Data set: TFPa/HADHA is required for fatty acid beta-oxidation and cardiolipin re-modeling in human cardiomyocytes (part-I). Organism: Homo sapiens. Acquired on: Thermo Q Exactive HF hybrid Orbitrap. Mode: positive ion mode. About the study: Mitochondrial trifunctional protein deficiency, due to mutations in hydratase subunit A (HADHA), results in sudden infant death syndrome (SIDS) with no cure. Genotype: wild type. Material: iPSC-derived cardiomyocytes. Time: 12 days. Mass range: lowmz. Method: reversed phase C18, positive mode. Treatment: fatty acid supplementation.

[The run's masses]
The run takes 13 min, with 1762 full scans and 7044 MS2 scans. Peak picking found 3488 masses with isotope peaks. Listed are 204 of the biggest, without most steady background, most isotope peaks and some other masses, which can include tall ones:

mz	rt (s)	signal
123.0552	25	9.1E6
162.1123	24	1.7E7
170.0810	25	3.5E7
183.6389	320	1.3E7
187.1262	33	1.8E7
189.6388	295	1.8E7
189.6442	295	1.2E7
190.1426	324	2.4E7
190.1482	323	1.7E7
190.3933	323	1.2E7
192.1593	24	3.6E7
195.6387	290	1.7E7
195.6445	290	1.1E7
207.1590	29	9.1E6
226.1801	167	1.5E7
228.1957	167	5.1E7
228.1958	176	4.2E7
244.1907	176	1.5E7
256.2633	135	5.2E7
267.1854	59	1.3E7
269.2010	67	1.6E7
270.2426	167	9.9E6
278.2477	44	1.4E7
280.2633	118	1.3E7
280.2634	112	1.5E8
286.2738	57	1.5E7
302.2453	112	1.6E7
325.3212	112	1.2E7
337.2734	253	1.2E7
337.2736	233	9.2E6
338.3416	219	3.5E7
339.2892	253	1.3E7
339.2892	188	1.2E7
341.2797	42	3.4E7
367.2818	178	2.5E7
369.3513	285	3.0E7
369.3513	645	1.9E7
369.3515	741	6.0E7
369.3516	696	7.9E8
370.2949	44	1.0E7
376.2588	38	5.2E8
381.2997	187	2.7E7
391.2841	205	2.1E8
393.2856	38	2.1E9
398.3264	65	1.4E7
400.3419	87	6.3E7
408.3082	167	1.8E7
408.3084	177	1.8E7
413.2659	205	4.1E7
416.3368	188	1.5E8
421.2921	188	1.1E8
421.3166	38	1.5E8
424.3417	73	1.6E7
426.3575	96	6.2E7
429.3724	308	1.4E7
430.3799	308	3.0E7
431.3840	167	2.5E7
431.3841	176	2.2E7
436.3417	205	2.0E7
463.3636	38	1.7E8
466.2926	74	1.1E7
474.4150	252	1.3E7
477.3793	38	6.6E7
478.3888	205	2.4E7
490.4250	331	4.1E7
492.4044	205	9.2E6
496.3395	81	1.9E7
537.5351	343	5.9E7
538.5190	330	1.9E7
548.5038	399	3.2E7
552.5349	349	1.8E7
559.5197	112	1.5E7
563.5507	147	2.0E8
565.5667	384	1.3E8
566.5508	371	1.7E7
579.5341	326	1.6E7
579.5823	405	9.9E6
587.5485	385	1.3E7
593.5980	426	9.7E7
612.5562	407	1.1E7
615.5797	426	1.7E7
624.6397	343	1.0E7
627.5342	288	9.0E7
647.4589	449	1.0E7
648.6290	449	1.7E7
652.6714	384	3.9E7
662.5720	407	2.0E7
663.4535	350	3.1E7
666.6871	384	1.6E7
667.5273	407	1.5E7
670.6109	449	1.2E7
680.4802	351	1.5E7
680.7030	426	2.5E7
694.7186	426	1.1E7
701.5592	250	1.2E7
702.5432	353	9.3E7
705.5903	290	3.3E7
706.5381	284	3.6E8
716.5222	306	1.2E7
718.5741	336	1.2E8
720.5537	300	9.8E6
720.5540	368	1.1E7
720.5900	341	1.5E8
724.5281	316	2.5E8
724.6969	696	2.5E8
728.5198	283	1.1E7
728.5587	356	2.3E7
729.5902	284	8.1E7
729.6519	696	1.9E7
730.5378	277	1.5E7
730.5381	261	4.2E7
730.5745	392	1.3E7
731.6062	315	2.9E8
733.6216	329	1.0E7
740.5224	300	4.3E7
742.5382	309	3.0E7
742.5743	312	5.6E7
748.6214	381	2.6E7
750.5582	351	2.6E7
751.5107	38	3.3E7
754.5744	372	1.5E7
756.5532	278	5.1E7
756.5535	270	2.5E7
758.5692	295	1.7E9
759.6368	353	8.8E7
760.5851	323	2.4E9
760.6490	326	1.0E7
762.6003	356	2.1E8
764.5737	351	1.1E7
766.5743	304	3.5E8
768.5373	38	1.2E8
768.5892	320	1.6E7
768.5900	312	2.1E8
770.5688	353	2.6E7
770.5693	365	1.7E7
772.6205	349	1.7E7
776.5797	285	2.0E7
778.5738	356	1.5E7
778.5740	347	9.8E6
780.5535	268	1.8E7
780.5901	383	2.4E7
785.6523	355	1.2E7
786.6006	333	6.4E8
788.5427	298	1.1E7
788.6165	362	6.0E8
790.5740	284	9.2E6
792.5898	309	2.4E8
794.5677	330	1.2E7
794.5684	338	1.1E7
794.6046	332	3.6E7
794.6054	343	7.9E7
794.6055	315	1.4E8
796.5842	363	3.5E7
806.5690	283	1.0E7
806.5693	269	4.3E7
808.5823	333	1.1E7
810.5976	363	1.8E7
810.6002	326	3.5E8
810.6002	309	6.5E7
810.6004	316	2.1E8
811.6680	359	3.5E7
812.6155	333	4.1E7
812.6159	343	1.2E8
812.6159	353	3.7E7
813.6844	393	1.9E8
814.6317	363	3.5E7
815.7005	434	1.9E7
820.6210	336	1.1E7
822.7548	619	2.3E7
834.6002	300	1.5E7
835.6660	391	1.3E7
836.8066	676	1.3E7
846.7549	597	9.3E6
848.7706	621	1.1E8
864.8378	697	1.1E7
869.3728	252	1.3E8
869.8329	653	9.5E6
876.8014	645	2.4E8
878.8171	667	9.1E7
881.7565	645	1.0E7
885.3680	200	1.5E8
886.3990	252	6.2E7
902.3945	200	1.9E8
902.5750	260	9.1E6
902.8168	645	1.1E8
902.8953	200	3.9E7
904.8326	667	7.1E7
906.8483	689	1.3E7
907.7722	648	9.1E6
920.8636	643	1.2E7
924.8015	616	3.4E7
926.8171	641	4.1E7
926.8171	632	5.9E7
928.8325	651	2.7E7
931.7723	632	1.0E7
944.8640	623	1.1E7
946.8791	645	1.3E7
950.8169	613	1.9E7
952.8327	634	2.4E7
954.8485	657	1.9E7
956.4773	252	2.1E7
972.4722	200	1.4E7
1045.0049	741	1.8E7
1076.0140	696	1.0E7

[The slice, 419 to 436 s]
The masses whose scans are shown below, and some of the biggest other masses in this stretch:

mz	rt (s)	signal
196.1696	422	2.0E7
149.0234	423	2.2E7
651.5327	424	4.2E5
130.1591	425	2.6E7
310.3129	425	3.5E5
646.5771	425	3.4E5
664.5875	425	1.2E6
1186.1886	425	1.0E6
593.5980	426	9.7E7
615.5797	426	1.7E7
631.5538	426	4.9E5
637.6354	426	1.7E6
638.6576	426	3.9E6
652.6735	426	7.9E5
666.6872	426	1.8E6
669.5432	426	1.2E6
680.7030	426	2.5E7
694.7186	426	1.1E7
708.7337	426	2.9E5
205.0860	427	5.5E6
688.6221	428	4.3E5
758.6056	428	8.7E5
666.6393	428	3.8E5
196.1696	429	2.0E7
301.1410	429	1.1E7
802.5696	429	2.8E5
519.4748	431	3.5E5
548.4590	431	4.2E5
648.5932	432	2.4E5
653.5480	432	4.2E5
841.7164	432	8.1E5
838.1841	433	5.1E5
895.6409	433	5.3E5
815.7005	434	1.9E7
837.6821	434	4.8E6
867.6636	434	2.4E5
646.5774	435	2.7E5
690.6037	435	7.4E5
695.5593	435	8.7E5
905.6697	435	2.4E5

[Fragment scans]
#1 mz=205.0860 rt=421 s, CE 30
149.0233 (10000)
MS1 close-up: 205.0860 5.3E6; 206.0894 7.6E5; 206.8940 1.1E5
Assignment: Ion formula C12H13O3+; adduct and structure open. Estimated probability 0.99.
Assigned peaks:
149.0233 C8H5O3+ loss of C4H8

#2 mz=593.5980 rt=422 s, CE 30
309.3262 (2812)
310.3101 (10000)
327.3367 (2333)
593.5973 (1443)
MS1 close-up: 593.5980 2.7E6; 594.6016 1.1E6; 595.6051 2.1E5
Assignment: [M+H]+ of C38H76N2O2; probably CCCCCCCCCCCCCCCCCC(=O)NCCNC(=O)CCCCCCCCCCCCCCCCC or a near isomer. Estimated probability 0.75. Likely class: Fatty Acyls.
Assigned peaks:
309.3262 C20H41N2+
310.3101 C20H40NO+
327.3367 C20H43N2O+
593.5973 C38H77N2O2+ (precursor)

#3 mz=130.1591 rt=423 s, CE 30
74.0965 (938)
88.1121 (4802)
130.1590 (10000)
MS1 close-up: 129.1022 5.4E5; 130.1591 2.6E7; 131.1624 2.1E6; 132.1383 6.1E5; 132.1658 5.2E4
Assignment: Ion formula C8H20N+; adduct and structure open. Estimated probability 1.00. Likely class: Organonitrogen compounds.
Assigned peaks:
74.0965 C4H12N+ loss of C4H8
88.1121 C5H14N+ loss of C3H6
130.1590 C8H20N+ (precursor)

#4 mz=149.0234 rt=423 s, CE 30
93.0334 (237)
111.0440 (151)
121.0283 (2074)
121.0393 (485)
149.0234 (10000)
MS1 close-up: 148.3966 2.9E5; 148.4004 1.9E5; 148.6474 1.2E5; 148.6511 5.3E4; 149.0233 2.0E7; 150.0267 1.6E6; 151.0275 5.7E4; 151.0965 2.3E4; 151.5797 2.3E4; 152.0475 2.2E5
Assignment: Ion formula C8H5O3+; adduct and structure open. Estimated probability 1.00.
Assigned peaks:
93.0334 C6H5O+ loss of C2O2
121.0283 C7H5O2+ loss of CO
149.0234 C8H5O3+ (precursor)

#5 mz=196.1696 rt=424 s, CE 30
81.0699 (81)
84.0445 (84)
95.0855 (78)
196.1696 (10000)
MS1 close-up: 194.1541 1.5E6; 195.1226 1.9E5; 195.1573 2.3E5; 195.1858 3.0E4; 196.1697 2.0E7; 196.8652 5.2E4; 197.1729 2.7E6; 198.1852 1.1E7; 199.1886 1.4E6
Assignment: Ion formula C12H22NO+; adduct and structure open. Estimated probability 1.00.
Assigned peaks:
81.0699 C6H9+
84.0445 C4H6NO+
95.0855 C7H11+
196.1696 C12H22NO+ (precursor)

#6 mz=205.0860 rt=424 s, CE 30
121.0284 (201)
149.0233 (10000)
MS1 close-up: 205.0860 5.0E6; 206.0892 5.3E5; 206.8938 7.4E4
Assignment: Ion formula C12H13O3+; adduct and structure open. Estimated probability 0.98.
Assigned peaks:
149.0233 C8H5O3+ loss of C4H8

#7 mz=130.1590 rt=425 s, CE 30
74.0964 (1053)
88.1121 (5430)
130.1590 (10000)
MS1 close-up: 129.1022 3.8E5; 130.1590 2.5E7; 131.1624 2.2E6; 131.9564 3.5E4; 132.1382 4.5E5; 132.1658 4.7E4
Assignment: Ion formula C8H20N+; adduct and structure open. Estimated probability 1.00. Likely class: Organonitrogen compounds.
Assigned peaks:
74.0964 C4H12N+ loss of C4H8
88.1121 C5H14N+ loss of C3H6
130.1590 C8H20N+ (precursor)

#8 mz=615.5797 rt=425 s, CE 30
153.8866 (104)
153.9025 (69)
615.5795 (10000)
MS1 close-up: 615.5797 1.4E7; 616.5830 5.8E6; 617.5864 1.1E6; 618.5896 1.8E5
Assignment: Elutes with scan 2, and together they fit one molecule, C38H76N2O2, as [M+H]+ there and [M+Na]+ here. So this ion is probably C38H76N2NaO2+.

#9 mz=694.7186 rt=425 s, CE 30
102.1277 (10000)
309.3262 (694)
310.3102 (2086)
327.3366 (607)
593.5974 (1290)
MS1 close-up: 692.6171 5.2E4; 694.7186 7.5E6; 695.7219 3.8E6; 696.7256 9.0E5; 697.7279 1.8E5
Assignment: Candidate ion formulas, none certain: C44H92N3O2+, score 0.78. If C44H92N3O2+: fragments: 593.5974 C38H77N2O2+, 327.3366 C20H43N2O+, 310.3102 C20H40NO+, 309.3262 C20H41N2+, 102.1277 C6H16N+.

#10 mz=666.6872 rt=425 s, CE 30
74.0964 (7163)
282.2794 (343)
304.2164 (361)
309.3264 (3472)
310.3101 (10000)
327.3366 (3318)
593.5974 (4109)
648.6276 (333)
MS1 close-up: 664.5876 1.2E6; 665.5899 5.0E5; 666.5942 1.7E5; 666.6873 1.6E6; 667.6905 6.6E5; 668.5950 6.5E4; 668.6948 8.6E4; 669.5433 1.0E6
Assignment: Formula only (level 4): ion C42H88N3O2+; adduct uncertain.
Assigned peaks:
74.0964 C4H12N+
309.3264 C20H41N2+
310.3101 C20H40NO+
327.3366 C20H43N2O+
593.5974 C38H77N2O2+ loss of C4H11N

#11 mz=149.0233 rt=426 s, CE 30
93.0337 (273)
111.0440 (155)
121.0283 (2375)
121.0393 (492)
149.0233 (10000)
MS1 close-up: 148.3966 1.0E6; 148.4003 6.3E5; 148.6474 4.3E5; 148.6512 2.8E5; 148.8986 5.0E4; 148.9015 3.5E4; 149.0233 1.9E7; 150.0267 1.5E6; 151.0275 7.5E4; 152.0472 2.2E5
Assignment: Ion formula C8H5O3+; adduct and structure open. Estimated probability 1.00.
Assigned peaks:
93.0337 C6H5O+ loss of C2O2
121.0283 C7H5O2+ loss of CO
149.0233 C8H5O3+ (precursor)

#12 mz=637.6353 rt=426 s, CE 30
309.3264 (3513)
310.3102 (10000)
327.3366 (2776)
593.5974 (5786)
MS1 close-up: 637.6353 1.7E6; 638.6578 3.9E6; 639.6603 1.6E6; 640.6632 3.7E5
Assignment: Candidate ion formulas, none certain: C39H81N4O2+, score 0.55. The first would be C39H80N4O2 as [M+H]+. If C39H81N4O2+: peaks explained: 593.5974 C38H77N2O2+, 327.3366 C20H43N2O+, 310.3102 C20H40NO+, 309.3264 C20H41N2+.

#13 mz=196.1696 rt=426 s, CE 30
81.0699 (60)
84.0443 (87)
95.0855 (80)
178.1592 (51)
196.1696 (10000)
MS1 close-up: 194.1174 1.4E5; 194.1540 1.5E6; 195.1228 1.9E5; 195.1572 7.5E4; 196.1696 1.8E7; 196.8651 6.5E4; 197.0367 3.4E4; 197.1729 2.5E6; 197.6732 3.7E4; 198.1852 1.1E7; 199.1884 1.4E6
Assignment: Ion formula C12H22NO+; adduct and structure open. Estimated probability 0.99.
Assigned peaks:
81.0699 C6H9+
84.0443 C4H6NO+
95.0855 C7H11+
178.1592 C12H20N+ loss of H2O
196.1696 C12H22NO+ (precursor)

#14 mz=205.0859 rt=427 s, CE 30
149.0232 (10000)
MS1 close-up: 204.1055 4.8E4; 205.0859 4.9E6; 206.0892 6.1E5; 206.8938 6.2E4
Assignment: Ion formula C12H13O3+; adduct and structure open. Estimated probability 0.99.
Assigned peaks:
149.0232 C8H5O3+ loss of C4H8

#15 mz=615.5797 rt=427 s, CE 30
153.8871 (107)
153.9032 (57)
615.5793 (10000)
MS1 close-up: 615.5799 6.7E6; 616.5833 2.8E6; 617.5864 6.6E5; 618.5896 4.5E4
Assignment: Elutes with scan 2, and together they fit one molecule, C38H76N2O2, as [M+H]+ there and [M+Na]+ here. So this ion is probably C38H76N2NaO2+.

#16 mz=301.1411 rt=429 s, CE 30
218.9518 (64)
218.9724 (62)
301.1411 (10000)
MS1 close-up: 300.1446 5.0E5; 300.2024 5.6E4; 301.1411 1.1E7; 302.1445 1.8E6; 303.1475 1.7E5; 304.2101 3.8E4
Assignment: Ion formula C16H22NaO4+; adduct and structure open. Another ion of the same compound would help confirm this.

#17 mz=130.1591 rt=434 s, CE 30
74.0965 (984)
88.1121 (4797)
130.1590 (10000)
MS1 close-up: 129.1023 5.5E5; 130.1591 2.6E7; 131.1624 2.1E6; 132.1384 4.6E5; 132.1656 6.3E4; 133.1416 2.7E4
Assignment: Ion formula C8H20N+; adduct and structure open. Estimated probability 1.00. Likely class: Organonitrogen compounds.
Assigned peaks:
74.0965 C4H12N+ loss of C4H8
88.1121 C5H14N+ loss of C3H6
130.1590 C8H20N+ (precursor)

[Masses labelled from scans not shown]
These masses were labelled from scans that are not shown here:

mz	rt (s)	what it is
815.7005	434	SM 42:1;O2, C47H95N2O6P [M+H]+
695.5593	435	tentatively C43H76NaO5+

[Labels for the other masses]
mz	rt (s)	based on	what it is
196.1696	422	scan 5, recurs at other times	C12H22NO+ (perhaps background, or a peak's tail)
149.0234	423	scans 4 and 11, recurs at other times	C8H5O3+ (perhaps background, or a peak's tail)
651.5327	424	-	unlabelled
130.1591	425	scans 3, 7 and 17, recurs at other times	C8H20N+ (perhaps background, or a peak's tail)
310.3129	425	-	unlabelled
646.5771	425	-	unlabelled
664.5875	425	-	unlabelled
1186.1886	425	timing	probably [2M+H]+ of the molecule that gives 593.5980 (C38H76N2O2), usually a lab contaminant
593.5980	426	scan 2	likely CCCCCCCCCCCCCCCCCC(=O)NCCNC(=O)CCCCCCCCCCCCCCCCC or an isomer, C38H76N2O2 [M+H]+, usually a lab contaminant
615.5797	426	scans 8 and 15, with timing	probably [M+Na]+ of the molecule that gives 593.5980 (C38H76N2O2), usually a lab contaminant
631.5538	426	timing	probably [M+K]+ of the molecule that gives 593.5980 (C38H76N2O2), usually a lab contaminant
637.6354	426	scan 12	unlabelled
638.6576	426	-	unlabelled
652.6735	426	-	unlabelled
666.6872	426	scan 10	C42H88N3O2+
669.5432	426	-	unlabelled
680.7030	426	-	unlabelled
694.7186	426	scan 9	unlabelled
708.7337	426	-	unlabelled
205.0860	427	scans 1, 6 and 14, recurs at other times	C12H13O3+ (perhaps background, or a peak's tail)
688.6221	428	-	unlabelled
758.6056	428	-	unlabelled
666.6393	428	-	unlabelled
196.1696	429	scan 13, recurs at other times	C12H22NO+ (perhaps background, or a peak's tail)
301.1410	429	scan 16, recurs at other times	probably C16H22NaO4+ (perhaps background, or a peak's tail)
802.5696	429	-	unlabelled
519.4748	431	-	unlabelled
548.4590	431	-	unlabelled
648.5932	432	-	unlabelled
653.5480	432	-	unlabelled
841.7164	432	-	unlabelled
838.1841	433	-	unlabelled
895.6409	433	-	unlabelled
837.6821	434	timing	probably [M+Na]+ of the molecule that gives 815.7005 (SM 42:1;O2)
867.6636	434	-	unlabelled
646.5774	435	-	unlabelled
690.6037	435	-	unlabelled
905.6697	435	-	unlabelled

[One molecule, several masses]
- At 426 s, 4 masses probably come from one molecule, likely CCCCCCCCCCCCCCCCCC(=O)NCCNC(=O)CCCCCCCCCCCCCCCCC or an isomer (C38H76N2O2), usually a lab contaminant: 593.5980 [M+H]+, 615.5797 [M+Na]+, 631.5538 [M+K]+ and 1186.1886 [2M+H]+.
- At 434 s, 2 masses probably come from one molecule, SM 42:1;O2 (C47H95N2O6P): 815.7005 [M+H]+ and 837.6821 [M+Na]+.